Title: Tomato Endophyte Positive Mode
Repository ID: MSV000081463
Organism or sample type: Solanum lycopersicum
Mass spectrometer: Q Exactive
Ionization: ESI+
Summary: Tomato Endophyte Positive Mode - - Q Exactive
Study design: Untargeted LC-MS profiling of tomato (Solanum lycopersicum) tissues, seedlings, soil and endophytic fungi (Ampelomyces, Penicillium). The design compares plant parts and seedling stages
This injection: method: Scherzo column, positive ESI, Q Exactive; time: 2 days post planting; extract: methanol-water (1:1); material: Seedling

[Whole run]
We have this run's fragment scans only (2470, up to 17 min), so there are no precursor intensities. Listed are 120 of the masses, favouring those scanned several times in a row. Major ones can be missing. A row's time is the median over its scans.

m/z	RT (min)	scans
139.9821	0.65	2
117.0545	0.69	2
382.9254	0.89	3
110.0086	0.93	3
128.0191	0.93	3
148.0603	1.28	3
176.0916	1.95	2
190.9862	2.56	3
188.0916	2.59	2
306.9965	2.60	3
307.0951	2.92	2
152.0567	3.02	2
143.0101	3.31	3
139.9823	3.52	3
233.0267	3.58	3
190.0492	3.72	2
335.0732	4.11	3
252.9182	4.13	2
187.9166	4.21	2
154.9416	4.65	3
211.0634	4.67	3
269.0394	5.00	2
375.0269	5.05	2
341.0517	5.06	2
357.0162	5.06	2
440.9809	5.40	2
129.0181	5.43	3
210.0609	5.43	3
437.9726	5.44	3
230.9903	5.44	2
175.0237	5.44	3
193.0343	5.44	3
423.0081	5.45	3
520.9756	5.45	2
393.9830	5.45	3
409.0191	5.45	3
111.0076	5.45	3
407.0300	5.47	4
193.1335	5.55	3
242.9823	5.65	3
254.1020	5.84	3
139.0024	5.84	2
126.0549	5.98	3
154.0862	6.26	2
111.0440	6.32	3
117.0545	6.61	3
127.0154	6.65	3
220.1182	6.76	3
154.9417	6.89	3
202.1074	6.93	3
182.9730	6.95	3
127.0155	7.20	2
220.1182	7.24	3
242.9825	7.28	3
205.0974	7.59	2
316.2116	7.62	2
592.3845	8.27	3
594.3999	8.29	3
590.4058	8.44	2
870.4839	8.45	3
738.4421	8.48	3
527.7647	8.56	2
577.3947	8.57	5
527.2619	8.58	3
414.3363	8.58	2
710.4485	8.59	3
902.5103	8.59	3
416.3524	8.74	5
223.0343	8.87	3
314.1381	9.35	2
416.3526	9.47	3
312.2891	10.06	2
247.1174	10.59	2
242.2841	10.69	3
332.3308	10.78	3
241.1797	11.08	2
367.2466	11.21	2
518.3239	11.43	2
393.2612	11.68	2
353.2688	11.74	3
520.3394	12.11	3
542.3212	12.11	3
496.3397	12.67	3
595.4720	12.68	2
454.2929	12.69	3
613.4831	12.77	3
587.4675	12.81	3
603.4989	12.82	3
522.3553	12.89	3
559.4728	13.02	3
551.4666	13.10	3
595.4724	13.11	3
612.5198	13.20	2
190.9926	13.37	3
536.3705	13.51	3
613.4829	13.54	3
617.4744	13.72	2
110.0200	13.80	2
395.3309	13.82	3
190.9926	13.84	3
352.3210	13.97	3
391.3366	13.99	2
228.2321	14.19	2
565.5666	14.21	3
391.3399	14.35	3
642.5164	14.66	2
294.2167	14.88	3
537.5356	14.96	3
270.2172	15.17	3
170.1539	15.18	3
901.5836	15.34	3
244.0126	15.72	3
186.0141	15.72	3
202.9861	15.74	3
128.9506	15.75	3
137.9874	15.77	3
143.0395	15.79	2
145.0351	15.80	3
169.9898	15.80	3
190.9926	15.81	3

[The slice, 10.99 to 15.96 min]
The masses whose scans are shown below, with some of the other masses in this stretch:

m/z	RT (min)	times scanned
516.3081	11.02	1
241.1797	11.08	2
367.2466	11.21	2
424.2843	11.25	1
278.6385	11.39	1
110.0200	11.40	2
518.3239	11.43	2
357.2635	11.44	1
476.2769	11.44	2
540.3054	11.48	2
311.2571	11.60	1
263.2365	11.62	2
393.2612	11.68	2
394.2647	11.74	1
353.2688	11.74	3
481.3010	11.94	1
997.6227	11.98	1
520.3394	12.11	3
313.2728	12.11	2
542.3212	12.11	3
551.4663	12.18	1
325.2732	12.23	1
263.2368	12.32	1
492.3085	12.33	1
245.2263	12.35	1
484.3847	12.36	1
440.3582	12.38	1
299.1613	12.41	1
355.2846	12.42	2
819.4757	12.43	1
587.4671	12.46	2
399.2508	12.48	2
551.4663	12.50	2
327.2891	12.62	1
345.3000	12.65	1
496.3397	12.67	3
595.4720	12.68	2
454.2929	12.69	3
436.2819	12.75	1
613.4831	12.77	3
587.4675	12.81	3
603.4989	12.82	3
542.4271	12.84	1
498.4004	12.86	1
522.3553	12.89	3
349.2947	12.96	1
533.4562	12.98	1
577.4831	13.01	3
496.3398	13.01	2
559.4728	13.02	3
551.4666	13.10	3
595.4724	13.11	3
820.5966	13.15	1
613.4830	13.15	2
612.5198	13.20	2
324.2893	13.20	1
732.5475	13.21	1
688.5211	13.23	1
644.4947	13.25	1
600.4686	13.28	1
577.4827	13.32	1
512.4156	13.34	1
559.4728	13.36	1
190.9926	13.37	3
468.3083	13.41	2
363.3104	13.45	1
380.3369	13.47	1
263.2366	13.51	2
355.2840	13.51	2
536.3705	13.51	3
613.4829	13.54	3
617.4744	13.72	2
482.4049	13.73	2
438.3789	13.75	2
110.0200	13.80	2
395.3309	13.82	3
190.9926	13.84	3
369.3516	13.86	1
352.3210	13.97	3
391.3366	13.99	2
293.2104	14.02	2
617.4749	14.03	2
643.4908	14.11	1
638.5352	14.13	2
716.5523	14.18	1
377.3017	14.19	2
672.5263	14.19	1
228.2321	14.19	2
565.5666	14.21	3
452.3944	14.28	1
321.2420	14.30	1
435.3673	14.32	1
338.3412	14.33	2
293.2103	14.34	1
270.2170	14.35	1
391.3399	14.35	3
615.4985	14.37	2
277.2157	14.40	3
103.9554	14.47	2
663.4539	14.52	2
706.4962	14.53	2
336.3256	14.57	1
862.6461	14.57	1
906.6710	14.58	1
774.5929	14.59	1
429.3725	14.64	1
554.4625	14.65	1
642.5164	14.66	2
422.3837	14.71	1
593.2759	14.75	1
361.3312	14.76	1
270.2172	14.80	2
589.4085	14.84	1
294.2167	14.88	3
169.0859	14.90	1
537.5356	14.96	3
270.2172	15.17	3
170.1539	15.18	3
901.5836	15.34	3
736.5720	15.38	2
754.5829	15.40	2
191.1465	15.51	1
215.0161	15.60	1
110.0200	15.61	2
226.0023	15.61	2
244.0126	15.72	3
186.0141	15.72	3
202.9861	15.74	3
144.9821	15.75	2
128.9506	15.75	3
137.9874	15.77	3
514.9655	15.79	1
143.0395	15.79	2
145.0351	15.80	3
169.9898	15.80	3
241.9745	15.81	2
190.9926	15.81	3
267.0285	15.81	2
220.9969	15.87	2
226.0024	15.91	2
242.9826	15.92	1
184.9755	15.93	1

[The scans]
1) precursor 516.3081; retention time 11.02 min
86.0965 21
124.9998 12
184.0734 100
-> Assigned ions: 184.0734 C5H15NO4P+, 124.9998 C2H6O4P+, 86.0965 C5H12N+. Lipid LPC 18:4 (C26H46NO7P, [M+H]+); chains and positions are not fixed. Confidence 0.94.

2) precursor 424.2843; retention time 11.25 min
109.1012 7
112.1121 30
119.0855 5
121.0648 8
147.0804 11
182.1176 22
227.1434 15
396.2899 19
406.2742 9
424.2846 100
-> Assigned product ions: 396.2899 C26H38NO2+, 182.1176 C10H16NO2+, 112.1121 C7H14N+. The ion is C27H38NO3+. Confidence 1.00.

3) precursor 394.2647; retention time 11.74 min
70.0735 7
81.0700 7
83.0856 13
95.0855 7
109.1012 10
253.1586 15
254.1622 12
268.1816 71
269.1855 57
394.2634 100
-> By mass alone: 109.1012 C8H13+, 95.0855 C7H11+, 83.0856 C6H11+, 81.0700 C6H9+.

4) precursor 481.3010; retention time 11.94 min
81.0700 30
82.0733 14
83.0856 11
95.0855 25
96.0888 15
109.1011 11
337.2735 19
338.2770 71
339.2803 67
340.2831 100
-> Losses from the precursor: C2H8NO4P to 340.2831. By mass alone: 109.1011 C8H13+, 95.0855 C7H11+, 83.0856 C6H11+, 81.0700 C6H9+.

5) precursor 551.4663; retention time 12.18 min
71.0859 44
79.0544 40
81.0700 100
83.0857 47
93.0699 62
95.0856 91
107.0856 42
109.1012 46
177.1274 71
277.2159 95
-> Assigned ions: 277.2159 C18H29O2+, 177.1274 C12H17O+, 95.0856 C7H11+, 93.0699 C7H9+, 83.0857 C6H11+, 81.0700 C6H9+. Tentative composition C34H63O5+. Confidence 0.68.

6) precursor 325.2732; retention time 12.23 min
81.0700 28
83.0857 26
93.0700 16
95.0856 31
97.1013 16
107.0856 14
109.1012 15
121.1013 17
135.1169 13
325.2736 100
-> Peaks explained: 95.0856 C7H11+, 83.0857 C6H11+, 81.0700 C6H9+. The ion is C20H37O3+. Confidence 0.99. Likely class: Glycerolipids.

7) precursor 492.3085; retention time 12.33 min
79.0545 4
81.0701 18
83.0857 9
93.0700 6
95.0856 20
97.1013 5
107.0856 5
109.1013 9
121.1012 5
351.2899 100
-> Peaks explained: 351.2899 C22H39O3+, 109.1013 C8H13+, 95.0856 C7H11+, 93.0700 C7H9+, 83.0857 C6H11+, 81.0701 C6H9+. LPE 19:2, C24H46NO7P, [M+H]+; lysophosphatidylethanolamine by its class-specific fragments.

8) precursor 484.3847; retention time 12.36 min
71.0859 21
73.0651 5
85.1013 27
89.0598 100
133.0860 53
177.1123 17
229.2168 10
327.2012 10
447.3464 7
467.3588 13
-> Peaks explained: 133.0860 C6H13O3+, 89.0598 C4H9O2+, 85.1013 C6H13+, 71.0859 C5H11+. [M+NH4]+ of C24H50O8; a weak lead is CCCCCCCCCCOCCOCCOCCOCCOCCOCCOCCO or something close to it. Confidence 0.67. Likely class: Organooxygen compounds.

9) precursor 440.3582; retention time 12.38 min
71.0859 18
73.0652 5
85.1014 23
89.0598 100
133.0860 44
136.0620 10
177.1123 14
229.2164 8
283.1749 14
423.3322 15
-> Assigned product ions: 133.0860 C6H13O3+, 89.0598 C4H9O2+, 85.1014 C6H13+, 71.0859 C5H11+. Ion C22H50NO7+, likely [M+NH4]+ of C22H46O7; structure open. Confidence 0.98. Likely class: Organooxygen compounds.
Structure candidates for C22H46O7 [M+NH4]+, most likely first: CCCCCCCCCCOCCOCCOCCOCCOCCOCCO (0.45); CC(C)CCCCCCCOCCOCCOCCOCCOCCOCCO (0.06); not listed (0.49)

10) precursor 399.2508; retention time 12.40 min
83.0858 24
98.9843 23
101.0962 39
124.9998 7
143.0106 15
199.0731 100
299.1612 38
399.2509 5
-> Fragment formulas: 299.1612 C12H28O6P+, 199.0731 C6H16O5P+, 101.0962 C6H13O+, 83.0858 C6H11+. C18H39O7P, seen as [M+H]+. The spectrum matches Tri(butoxyethyl)phosphate, CCCCOCCOP(=O)(OCCOCCCC)OCCOCCCC (MSI level 2). Class: Organic phosphoric acids and derivatives.

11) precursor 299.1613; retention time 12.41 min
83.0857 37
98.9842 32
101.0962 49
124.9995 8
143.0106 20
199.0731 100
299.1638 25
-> Assigned ions: 199.0731 C6H16O5P+, 101.0962 C6H13O+, 98.9842 H4O4P+, 83.0857 C6H11+. Likely Bis(2-butoxyethyl) hydrogen phosphate, CCCCOCCOP(=O)(O)OCCOCCCC (C12H27O6P, [M+H]+). Confidence 0.79. Likely class: Organic phosphoric acids and derivatives.
Structure candidates for C12H27O6P [M+H]+, most likely first: Bis(2-butoxyethyl) hydrogen phosphate, CCCCOCCOP(=O)(O)OCCOCCCC (0.79); not listed (0.21)

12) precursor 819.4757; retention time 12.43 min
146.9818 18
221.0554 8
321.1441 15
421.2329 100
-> Comes out with scan 10, and together they fit one molecule, C18H39O7P, as [M+H]+ there and [2M+Na]+ here. So this ion is probably C36H78NaO14P2+.

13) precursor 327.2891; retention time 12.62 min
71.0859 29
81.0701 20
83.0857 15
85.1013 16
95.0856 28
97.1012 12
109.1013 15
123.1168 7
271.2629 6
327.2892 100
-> The ion is C20H39O3+. Confidence 0.99. Likely class: Glycerolipids.

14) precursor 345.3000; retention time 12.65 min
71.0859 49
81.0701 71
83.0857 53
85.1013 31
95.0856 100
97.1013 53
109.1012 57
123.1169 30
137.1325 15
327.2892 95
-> Fragments: 327.2892 C20H39O3+, 95.0856 C7H11+. Probably MG 17:0, C20H40O4, as [M+H]+. Confidence 0.75.

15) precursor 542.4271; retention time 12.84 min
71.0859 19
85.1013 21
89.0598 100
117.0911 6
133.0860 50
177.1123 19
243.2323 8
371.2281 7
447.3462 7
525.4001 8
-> Peaks explained: 133.0860 C6H13O3+, 89.0598 C4H9O2+. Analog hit: Polidocanol | CCCCCCCCCCCCOCCOCCOCCOCCOCCOCCOCCOCCOCCO | [M+NH4]+ | delta -58.0419 | -C3H6O. 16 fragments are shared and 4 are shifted. Formula C27H56O9, [M+NH4]+. The formula is firmer than the structure.

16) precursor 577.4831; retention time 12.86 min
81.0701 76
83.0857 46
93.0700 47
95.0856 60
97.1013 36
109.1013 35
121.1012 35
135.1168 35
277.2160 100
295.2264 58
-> The ion is C36H65O5+. This ion alone may not settle the call. Confidence 0.94.

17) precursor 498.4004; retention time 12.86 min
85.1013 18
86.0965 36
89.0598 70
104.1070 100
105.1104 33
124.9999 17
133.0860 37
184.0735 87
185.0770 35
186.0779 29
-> By mass alone: 133.0860 C6H13O3+, 104.1070 C5H14NO+, 89.0598 C4H9O2+, 86.0965 C5H12N+, 85.1013 C6H13+.

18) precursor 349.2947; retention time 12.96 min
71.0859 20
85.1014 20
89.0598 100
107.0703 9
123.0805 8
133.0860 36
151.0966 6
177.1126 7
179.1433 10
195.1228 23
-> Assigned product ions: 195.1228 C8H19O5+, 85.1014 C6H13+, 71.0859 C5H11+. Ion C19H41O5+, likely [M+H]+ of C19H40O5; structure open. Confidence 0.97. Likely class: Organooxygen compounds.

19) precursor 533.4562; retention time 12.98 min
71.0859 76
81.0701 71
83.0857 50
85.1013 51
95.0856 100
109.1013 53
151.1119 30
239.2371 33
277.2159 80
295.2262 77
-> Peaks explained: 295.2262 C18H31O3+, 277.2159 C18H29O2+, 95.0856 C7H11+. Formula C34H60O4 ([M+H]+), rings plus double bonds: 5. No structure assigned.

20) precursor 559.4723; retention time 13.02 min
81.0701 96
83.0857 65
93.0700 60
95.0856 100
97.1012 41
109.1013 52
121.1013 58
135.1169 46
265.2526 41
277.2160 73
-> Fragments: 277.2160 C18H29O2+, 95.0856 C7H11+, 81.0701 C6H9+. The ion is C36H63O4+. Confidence 0.99.

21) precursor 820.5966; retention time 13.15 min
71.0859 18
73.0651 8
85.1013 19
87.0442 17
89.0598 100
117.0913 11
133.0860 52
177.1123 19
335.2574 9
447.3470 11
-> Peaks explained: 177.1123 C8H17O4+, 133.0860 C6H13O3+, 89.0598 C4H9O2+, 87.0442 C4H7O2+, 85.1013 C6H13+, 71.0859 C5H11+. Ion C40H86NO15+, likely [M+NH4]+ of C40H82O15; structure open. Confidence 0.86.

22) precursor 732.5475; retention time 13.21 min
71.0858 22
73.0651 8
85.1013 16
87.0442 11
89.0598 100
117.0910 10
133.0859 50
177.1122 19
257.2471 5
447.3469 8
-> Fragments: 177.1122 C8H17O4+, 133.0859 C6H13O3+, 89.0598 C4H9O2+, 71.0858 C5H11+. [M+NH4]+ of C36H74O13; a weak lead is CCCCCCCCCCCCOCCOCCOCCOCCOCCOCCOCCOCCOCCOCCOCCOCCO or something close to it. Confidence 0.53. Likely class: Organooxygen compounds.
Structure candidates for C36H74O13 [M+NH4]+, most likely first: CCCCCCCCCCCCOCCOCCOCCOCCOCCOCCOCCOCCOCCOCCOCCOCCO (0.33); not listed (0.67)

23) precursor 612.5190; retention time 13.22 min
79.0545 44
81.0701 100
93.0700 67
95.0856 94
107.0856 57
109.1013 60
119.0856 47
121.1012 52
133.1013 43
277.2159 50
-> Assigned product ions: 95.0856 C7H11+, 81.0701 C6H9+. Ion C36H70NO6+, likely [M+NH4]+ of C36H66O6; structure open. Confidence 0.93.

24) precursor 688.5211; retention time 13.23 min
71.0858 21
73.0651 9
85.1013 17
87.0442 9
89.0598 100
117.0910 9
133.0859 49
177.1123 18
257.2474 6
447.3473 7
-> Fragment formulas: 177.1123 C8H17O4+, 133.0859 C6H13O3+, 89.0598 C4H9O2+, 87.0442 C4H7O2+, 85.1013 C6H13+, 71.0858 C5H11+. [M+NH4]+ of C34H70O12; a weak lead is CCCCCCCCCCCCOCCOCCOCCOCCOCCOCCOCCOCCOCCOCCOCCO or something close to it. Confidence 0.55. Likely class: Organooxygen compounds.

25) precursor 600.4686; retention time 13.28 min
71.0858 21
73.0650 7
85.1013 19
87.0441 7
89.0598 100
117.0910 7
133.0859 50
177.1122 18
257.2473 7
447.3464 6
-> Fragment formulas: 133.0859 C6H13O3+, 89.0598 C4H9O2+, 71.0858 C5H11+. Ion C30H66NO10+, likely [M+NH4]+ of C30H62O10; structure open. Confidence 0.96.
Structure candidates for C30H62O10 [M+NH4]+, most likely first: CCCCCCCCCCOCC(C)OCC(C)OCCOCCOCCOCCOCCOCCOCCO (0.51); Polidocanol, CCCCCCCCCCCCOCCOCCOCCOCCOCCOCCOCCOCCOCCO (0.03); not listed (0.46)

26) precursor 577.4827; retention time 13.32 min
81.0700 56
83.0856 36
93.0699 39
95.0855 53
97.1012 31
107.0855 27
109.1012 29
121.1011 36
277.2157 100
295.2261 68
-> The ion is C36H65O5+. This ion alone may not settle the call. Confidence 0.94.

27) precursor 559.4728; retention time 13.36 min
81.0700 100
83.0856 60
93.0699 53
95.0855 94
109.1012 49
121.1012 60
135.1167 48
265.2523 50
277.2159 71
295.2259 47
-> Assigned product ions: 277.2159 C18H29O2+, 121.1012 C9H13+, 95.0855 C7H11+, 81.0700 C6H9+. The ion is C36H63O4+. Confidence 0.99.

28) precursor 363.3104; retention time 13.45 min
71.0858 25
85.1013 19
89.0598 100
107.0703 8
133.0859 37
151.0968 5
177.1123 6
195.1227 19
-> Fragment formulas: 195.1227 C8H19O5+, 85.1013 C6H13+, 71.0858 C5H11+. The ion is C20H43O5+. Confidence 1.00. Likely class: Organooxygen compounds.

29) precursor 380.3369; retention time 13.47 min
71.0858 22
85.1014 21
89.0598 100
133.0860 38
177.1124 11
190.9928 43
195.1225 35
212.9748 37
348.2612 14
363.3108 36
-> Fragment formulas: 363.3108 C20H43O5+, 195.1225 C8H19O5+, 85.1014 C6H13+, 71.0858 C5H11+. [M+NH4]+ of C20H42O5; probably 3,6,9,12-Tetraoxatetracosan-1-ol, CCCCCCCCCCCCOCCOCCOCCOCCO or a near isomer. Confidence 0.80. Likely class: Organooxygen compounds.

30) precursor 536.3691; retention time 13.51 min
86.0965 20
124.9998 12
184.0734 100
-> Assigned ions: 184.0734 C5H15NO4P+, 124.9998 C2H6O4P+, 86.0965 C5H12N+. Level 3: LPC 19:1 | C27H54NO7P | [M+H]+.

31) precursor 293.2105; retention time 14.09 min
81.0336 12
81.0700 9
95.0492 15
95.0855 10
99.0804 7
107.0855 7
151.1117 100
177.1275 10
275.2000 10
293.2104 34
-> Fragments: 151.1117 C10H15O+, 95.0492 C6H7O+, 81.0336 C5H5O+. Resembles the [M+H]+ spectrum of FA 18:3;O (m/z 295.2268); the precursor differs by -H2. 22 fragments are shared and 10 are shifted. That gives C18H28O3 ([M+H]+). Treat the relationship as a lead only.

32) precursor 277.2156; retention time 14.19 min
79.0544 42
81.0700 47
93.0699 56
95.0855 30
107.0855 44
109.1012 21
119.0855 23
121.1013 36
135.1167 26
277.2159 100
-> Peaks explained: 121.1013 C9H13+, 107.0855 C8H11+, 95.0855 C7H11+, 93.0699 C7H9+, 81.0700 C6H9+, 79.0544 C6H7+. The ion is C18H29O2+. Confidence 1.00.

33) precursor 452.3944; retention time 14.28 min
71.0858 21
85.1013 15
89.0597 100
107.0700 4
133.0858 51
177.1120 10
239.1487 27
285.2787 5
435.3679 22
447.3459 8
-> Assigned ions: 435.3679 C24H51O6+, 239.1487 C10H23O6+, 71.0858 C5H11+. [M+NH4]+ of C24H50O6; probably CCCCCCCCCCCCCCOCCOCCOCCOCCOCCO or a near isomer. Confidence 0.73. Likely class: Organooxygen compounds.

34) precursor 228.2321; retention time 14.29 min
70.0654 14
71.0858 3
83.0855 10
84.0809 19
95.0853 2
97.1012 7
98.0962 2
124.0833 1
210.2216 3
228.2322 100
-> Peaks explained: 84.0809 C5H10N+, 83.0855 C6H11+, 70.0654 C4H8N+. Ion C14H30NO+, likely [M+H]+ of C14H29NO; structure open. Confidence 0.97.
Structure candidates for C14H29NO [M+H]+, most likely first: N-tetradecylidenehydroxylamine, CCCCCCCCCCCCCC=NO (0.15); not listed (0.85)

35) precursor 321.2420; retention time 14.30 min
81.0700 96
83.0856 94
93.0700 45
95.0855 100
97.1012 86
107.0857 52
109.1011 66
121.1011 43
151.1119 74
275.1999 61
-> Fragments: 97.1012 C7H13+, 95.0855 C7H11+, 83.0856 C6H11+, 81.0700 C6H9+. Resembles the [M+H-H2O]+ spectrum of FA 18:3;O2 (m/z 293.2111); the precursor differs by +C2H4. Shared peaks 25, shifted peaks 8. Ion formula C20H33O3+. Likely change: C2H4 more (chain two carbons longer, or two methyls). The scaffold is a hypothesis.

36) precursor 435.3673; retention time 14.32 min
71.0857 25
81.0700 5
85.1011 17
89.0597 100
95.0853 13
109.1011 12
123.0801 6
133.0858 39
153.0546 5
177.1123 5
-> Appears at about the same time as scan 33, and together they fit one molecule, C24H50O6, as [M+NH4]+ there and [M+H]+ here. Assigned product ions: 95.0853 C7H11+, 85.1011 C6H13+, 71.0857 C5H11+. [M+H]+ of C24H50O6; a weak lead is CCCCCCCCCCCCCCOCCOCCOCCOCCOCCO or something close to it. Confidence 0.51. Likely class: Organooxygen compounds.

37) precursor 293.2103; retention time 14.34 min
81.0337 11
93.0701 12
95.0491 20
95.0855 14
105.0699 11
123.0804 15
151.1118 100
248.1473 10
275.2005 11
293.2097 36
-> Assigned product ions: 151.1118 C10H15O+, 123.0804 C8H11O+, 95.0855 C7H11+, 95.0491 C6H7O+. The ion is C18H29O3+. Confidence 1.00.

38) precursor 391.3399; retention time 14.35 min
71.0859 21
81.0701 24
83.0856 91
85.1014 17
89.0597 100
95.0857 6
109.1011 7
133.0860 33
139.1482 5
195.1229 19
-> Fragments: 195.1229 C8H19O5+, 109.1011 C8H13+, 85.1014 C6H13+, 83.0856 C6H11+, 81.0701 C6H9+, 71.0859 C5H11+. Ion C22H47O5+, likely [M+H]+ of C22H46O5; structure open. Confidence 0.99.
Structure candidates for C22H46O5 [M+H]+, most likely first: 2-[2-[2-(2-tetradecoxyethoxy)ethoxy]ethoxy]ethanol, CCCCCCCCCCCCCCOCCOCCOCCOCCO (0.35); not listed (0.65)

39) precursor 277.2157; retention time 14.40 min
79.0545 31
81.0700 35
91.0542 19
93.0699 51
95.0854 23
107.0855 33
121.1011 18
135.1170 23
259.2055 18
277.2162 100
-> Fragment formulas: 135.1170 C10H15+, 107.0855 C8H11+, 95.0854 C7H11+, 93.0699 C7H9+, 81.0700 C6H9+, 79.0545 C6H7+. The ion is C18H29O2+. Confidence 1.00.

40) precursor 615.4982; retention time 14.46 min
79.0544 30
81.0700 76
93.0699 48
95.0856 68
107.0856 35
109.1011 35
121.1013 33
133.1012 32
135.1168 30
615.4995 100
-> Fragment formulas: 95.0856 C7H11+, 93.0699 C7H9+, 81.0700 C6H9+. The ion is C39H67O5+. Confidence 0.99. Likely class: Glycerolipids.

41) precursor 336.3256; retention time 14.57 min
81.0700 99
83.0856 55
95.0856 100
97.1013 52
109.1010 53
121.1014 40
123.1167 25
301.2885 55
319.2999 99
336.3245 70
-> Fragment formulas: 319.2999 C22H39O+, 95.0856 C7H11+, 81.0700 C6H9+. Tentatively the lipid FA 22:2 amide (C22H41NO, [M+H]+). Confidence 0.77.

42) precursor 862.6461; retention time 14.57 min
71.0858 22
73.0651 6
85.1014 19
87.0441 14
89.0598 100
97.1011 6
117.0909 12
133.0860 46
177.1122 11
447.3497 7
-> Fragment formulas: 133.0860 C6H13O3+, 89.0598 C4H9O2+, 85.1014 C6H13+, 71.0858 C5H11+. [M+NH4]+ of C43H88O15; a weak lead is CCCCCCCCCCCCCCCOCCOCCOCCOCCOCCOCCOCCOCCOCCOCCOCCOCCOCCOCCO or something close to it. Confidence 0.54. Likely class: Organooxygen compounds.

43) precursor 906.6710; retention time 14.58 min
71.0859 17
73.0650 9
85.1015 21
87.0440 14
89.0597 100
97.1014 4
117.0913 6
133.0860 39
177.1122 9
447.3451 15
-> Fragments: 133.0860 C6H13O3+, 89.0597 C4H9O2+, 85.1015 C6H13+. Ion C45H96NO16+, likely [M+NH4]+ of C45H92O16; structure open. Confidence 0.89.
Structure candidates for C45H92O16 [M+NH4]+, most likely first: CCCCCCCCCCCCCCCOCCOCCOCCOCCOCCOCCOCCOCCOCCOCCOCCOCCOCCOCCOCCO (0.22); not listed (0.78)

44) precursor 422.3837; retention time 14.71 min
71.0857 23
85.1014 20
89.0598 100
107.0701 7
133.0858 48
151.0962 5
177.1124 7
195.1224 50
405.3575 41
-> Fragment formulas: 405.3575 C23H49O5+, 195.1224 C8H19O5+, 151.0962 C6H15O4+, 107.0701 C4H11O3+, 85.1014 C6H13+, 71.0857 C5H11+. [M+NH4]+ of C23H48O5; probably 2-[2-[2-(2-pentadecoxyethoxy)ethoxy]ethoxy]ethanol, CCCCCCCCCCCCCCCOCCOCCOCCOCCO or a near isomer. Confidence 0.71. Likely class: Organooxygen compounds.

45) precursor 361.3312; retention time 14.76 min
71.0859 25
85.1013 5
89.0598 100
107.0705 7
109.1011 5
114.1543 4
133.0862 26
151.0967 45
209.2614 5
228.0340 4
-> Fragments: 151.0967 C6H15O4+, 71.0859 C5H11+. [M+H]+ of C21H44O4; a weak lead is 2-[2-(2-pentadecoxyethoxy)ethoxy]ethanol, CCCCCCCCCCCCCCCOCCOCCOCCO or something close to it. Confidence 0.64. Likely class: Organooxygen compounds.

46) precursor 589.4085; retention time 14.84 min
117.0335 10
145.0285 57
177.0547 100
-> Fragment formulas: 177.0547 C10H9O3+, 145.0285 C9H5O2+, 117.0335 C8H5O+. Tentative composition C35H57O7+. Confidence 0.80.

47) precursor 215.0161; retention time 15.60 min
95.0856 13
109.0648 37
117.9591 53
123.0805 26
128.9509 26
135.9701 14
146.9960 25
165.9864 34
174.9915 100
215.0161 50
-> Not annotated.

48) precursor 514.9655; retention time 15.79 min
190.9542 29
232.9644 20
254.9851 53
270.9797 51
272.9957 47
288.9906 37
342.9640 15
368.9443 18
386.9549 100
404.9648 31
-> Likely inorganic or metal-containing ion. Confidence 0.80.

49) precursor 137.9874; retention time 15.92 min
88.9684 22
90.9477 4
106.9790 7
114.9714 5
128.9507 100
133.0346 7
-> Likely inorganic or metal-containing ion. Confidence 0.80.

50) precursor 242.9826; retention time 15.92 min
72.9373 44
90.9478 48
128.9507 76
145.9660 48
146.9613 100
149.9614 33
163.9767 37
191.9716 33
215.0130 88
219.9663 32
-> Likely inorganic or metal-containing ion. Confidence 0.80.

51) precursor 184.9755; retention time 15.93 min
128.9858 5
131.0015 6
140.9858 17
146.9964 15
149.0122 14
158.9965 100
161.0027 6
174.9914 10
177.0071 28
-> Likely metal adduct ion. Confidence 0.74.

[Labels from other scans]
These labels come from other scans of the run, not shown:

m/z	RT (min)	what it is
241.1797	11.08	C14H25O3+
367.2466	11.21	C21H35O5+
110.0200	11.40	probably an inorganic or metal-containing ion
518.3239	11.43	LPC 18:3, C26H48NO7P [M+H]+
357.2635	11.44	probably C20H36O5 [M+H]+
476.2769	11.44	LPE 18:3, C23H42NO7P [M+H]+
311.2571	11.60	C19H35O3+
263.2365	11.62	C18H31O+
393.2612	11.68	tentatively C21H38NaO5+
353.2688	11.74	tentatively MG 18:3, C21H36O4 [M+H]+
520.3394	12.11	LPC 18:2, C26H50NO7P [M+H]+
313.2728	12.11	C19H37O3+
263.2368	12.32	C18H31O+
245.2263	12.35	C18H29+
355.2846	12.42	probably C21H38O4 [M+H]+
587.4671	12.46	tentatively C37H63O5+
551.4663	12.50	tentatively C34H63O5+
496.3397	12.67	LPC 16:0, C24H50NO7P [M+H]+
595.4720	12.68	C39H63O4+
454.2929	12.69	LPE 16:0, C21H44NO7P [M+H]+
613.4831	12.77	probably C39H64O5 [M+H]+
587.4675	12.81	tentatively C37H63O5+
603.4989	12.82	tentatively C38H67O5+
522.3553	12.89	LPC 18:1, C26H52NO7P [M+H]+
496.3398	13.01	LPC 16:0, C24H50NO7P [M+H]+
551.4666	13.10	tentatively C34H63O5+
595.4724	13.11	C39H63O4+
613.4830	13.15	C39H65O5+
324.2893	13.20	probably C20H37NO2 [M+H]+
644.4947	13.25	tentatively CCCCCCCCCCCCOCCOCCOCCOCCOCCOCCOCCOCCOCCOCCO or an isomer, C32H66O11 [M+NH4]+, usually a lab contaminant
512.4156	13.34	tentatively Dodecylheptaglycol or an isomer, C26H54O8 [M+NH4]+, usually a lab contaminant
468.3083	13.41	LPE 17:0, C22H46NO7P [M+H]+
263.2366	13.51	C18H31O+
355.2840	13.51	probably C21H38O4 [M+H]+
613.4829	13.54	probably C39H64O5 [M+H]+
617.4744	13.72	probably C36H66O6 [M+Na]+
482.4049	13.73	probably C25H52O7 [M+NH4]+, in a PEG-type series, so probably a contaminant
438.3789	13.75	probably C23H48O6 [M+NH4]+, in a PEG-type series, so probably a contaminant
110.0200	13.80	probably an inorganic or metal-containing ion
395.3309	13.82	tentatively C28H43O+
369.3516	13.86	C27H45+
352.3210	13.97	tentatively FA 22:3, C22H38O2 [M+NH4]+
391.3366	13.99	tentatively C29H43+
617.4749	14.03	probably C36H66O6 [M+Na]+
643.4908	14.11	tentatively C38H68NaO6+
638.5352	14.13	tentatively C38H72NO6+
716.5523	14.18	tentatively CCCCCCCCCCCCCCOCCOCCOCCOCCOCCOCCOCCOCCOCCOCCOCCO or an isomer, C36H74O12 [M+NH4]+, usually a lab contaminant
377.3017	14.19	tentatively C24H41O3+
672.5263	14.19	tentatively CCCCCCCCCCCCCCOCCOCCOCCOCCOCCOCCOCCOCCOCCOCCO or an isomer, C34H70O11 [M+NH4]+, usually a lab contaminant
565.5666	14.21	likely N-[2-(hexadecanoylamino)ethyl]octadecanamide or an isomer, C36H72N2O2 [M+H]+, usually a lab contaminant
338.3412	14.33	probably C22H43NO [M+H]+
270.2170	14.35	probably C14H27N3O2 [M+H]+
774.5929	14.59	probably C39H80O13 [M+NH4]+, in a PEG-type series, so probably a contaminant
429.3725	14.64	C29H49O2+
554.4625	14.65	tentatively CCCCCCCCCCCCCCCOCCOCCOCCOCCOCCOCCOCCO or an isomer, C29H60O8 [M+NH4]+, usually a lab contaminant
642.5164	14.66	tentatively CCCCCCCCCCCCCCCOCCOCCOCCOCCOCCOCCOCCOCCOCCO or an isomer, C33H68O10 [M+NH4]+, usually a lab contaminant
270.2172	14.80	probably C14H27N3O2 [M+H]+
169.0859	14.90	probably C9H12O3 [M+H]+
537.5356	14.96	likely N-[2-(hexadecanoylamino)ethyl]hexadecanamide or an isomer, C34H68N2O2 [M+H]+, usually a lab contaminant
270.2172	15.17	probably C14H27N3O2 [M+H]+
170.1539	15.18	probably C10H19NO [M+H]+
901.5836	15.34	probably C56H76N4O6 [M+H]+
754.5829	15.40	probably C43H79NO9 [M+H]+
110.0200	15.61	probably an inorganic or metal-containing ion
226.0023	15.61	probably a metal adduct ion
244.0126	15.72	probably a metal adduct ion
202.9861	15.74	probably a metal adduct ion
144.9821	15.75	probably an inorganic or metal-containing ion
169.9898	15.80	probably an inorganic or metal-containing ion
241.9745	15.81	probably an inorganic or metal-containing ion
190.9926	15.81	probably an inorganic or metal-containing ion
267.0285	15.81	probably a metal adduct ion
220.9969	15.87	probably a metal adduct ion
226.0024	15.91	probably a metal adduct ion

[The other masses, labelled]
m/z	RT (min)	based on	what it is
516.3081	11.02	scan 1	LPC 18:4, C26H46NO7P [M+H]+
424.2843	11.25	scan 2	C27H38NO3+
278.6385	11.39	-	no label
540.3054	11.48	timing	probably [M+Na]+ of the molecule that gives 518.3239 (LPC 18:3)
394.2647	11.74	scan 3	no label
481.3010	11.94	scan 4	no label
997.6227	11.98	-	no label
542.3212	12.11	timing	probably [M+Na]+ of the molecule that gives 520.3394 (LPC 18:2)
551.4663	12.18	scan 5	tentatively C34H63O5+
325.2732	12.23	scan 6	C20H37O3+
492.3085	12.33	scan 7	LPE 19:2, C24H46NO7P [M+H]+
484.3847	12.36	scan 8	tentatively CCCCCCCCCCOCCOCCOCCOCCOCCOCCOCCO or an isomer, C24H50O8 [M+NH4]+, usually a lab contaminant
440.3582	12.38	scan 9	probably C22H46O7 [M+NH4]+
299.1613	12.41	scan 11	likely Bis(2-butoxyethyl) hydrogen phosphate, C12H27O6P [M+H]+, usually a lab contaminant
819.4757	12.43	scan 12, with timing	probably [2M+Na]+ of the molecule that gives 399.2508 (putatively Tri(butoxyethyl)phosphate), usually a lab contaminant
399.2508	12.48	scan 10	putatively Tri(butoxyethyl)phosphate, C18H39O7P [M+H]+, usually a lab contaminant
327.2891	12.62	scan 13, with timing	probably [M+H-H2O]+ of the molecule that gives 345.3000 (likely MG 17:0)
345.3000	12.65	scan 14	likely MG 17:0, C20H40O4 [M+H]+
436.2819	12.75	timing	probably [M+H-H2O]+ of the molecule that gives 454.2929 (LPE 16:0)
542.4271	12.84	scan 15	probably C27H56O9 [M+NH4]+
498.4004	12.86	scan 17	no label
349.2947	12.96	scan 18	probably C19H40O5 [M+H]+
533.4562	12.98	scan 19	probably C34H60O4 [M+H]+
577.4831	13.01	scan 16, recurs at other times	probably C36H65O5+ (perhaps background, or a peak's tail)
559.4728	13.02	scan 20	C36H63O4+
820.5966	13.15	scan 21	probably C40H82O15 [M+NH4]+
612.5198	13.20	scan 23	probably C36H66O6 [M+NH4]+
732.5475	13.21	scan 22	tentatively CCCCCCCCCCCCOCCOCCOCCOCCOCCOCCOCCOCCOCCOCCOCCOCCO or an isomer, C36H74O13 [M+NH4]+, usually a lab contaminant
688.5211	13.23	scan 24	tentatively CCCCCCCCCCCCOCCOCCOCCOCCOCCOCCOCCOCCOCCOCCOCCO or an isomer, C34H70O12 [M+NH4]+, usually a lab contaminant
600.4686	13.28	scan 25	probably C30H62O10 [M+NH4]+, in a PEG-type series, so probably a contaminant
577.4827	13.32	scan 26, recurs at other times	probably C36H65O5+ (perhaps background, or a peak's tail)
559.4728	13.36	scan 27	C36H63O4+
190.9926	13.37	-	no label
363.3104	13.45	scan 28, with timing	probably [M+H]+ of the molecule that gives 380.3369 (likely 3,6,9,12-Tetraoxatetracosan-1-ol or an isomer), usually a lab contaminant
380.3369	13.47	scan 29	likely 3,6,9,12-Tetraoxatetracosan-1-ol or an isomer, C20H42O5 [M+NH4]+, usually a lab contaminant
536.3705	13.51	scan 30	LPC 19:1, C27H54NO7P [M+H]+
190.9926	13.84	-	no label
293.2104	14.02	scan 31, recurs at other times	probably C18H28O3 [M+H]+ (perhaps background, or a peak's tail)
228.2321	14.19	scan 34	probably C14H29NO [M+H]+
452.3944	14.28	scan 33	likely CCCCCCCCCCCCCCOCCOCCOCCOCCOCCO or an isomer, C24H50O6 [M+NH4]+, usually a lab contaminant
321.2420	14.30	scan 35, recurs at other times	C20H33O3+ (perhaps background, or a peak's tail)
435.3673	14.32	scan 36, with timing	probably [M+H]+ of the molecule that gives 452.3944 (likely CCCCCCCCCCCCCCOCCOCCOCCOCCOCCO or an isomer), usually a lab contaminant
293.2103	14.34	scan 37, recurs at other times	C18H29O3+ (perhaps background, or a peak's tail)
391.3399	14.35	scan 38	probably C22H46O5 [M+H]+
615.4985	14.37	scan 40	C39H67O5+
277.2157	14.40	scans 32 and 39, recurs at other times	C18H29O2+ (perhaps background, or a peak's tail)
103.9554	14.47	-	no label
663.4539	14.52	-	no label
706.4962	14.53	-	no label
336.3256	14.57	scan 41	tentatively FA 22:2 amide, C22H41NO [M+H]+, usually a lab contaminant
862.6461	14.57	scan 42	tentatively CCCCCCCCCCCCCCCOCCOCCOCCOCCOCCOCCOCCOCCOCCOCCOCCOCCOCCOCCO or an isomer, C43H88O15 [M+NH4]+, usually a lab contaminant
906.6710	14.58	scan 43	probably C45H92O16 [M+NH4]+, in a PEG-type series, so probably a contaminant
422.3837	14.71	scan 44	likely 2-[2-[2-(2-pentadecoxyethoxy)ethoxy]ethoxy]ethanol or an isomer, C23H48O5 [M+NH4]+, usually a lab contaminant
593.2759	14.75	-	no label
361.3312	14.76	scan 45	tentatively 2-[2-(2-pentadecoxyethoxy)ethoxy]ethanol or an isomer, C21H44O4 [M+H]+, usually a lab contaminant
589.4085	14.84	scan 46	tentatively C35H57O7+
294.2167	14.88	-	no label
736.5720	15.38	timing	probably [M+H-H2O]+ of the molecule that gives 754.5829 (C43H79NO9)
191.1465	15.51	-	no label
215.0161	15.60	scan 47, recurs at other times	no label (perhaps background, or a peak's tail)
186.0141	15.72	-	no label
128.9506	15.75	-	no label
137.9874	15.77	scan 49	probably an inorganic or metal-containing ion
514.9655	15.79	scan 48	probably an inorganic or metal-containing ion
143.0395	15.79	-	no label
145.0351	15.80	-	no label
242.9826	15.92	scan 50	probably an inorganic or metal-containing ion
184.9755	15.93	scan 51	probably a metal adduct ion

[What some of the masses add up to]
- At 11.43 min, 2 masses probably come from one molecule, LPC 18:3 (C26H48NO7P): 518.3239 [M+H]+ and 540.3054 [M+Na]+.
- At 12.11 min, 2 masses probably come from one molecule, LPC 18:2 (C26H50NO7P): 520.3394 [M+H]+ and 542.3212 [M+Na]+.
- At 12.48 min, 2 masses probably come from one molecule, putatively Tri(butoxyethyl)phosphate (C18H39O7P), usually a lab contaminant: 399.2508 [M+H]+ and 819.4757 [2M+Na]+.
- At 12.65 min, 2 masses probably come from one molecule, likely MG 17:0 (C20H40O4): 345.3000 [M+H]+ and 327.2891 [M+H-H2O]+.
- At 12.69 min, 2 masses probably come from one molecule, LPE 16:0 (C21H44NO7P): 454.2929 [M+H]+ and 436.2819 [M+H-H2O]+.
- At 13.47 min, 2 masses probably come from one molecule, likely 3,6,9,12-Tetraoxatetracosan-1-ol or an isomer (C20H42O5), usually a lab contaminant: 380.3369 [M+NH4]+ and 363.3104 [M+H]+.
- At 14.28 min, 2 masses probably come from one molecule, likely CCCCCCCCCCCCCCOCCOCCOCCOCCOCCO or an isomer (C24H50O6), usually a lab contaminant: 452.3944 [M+NH4]+ and 435.3673 [M+H]+.
- At 15.40 min, 2 masses probably come from one molecule, C43H79NO9: 754.5829 [M+H]+ and 736.5720 [M+H-H2O]+.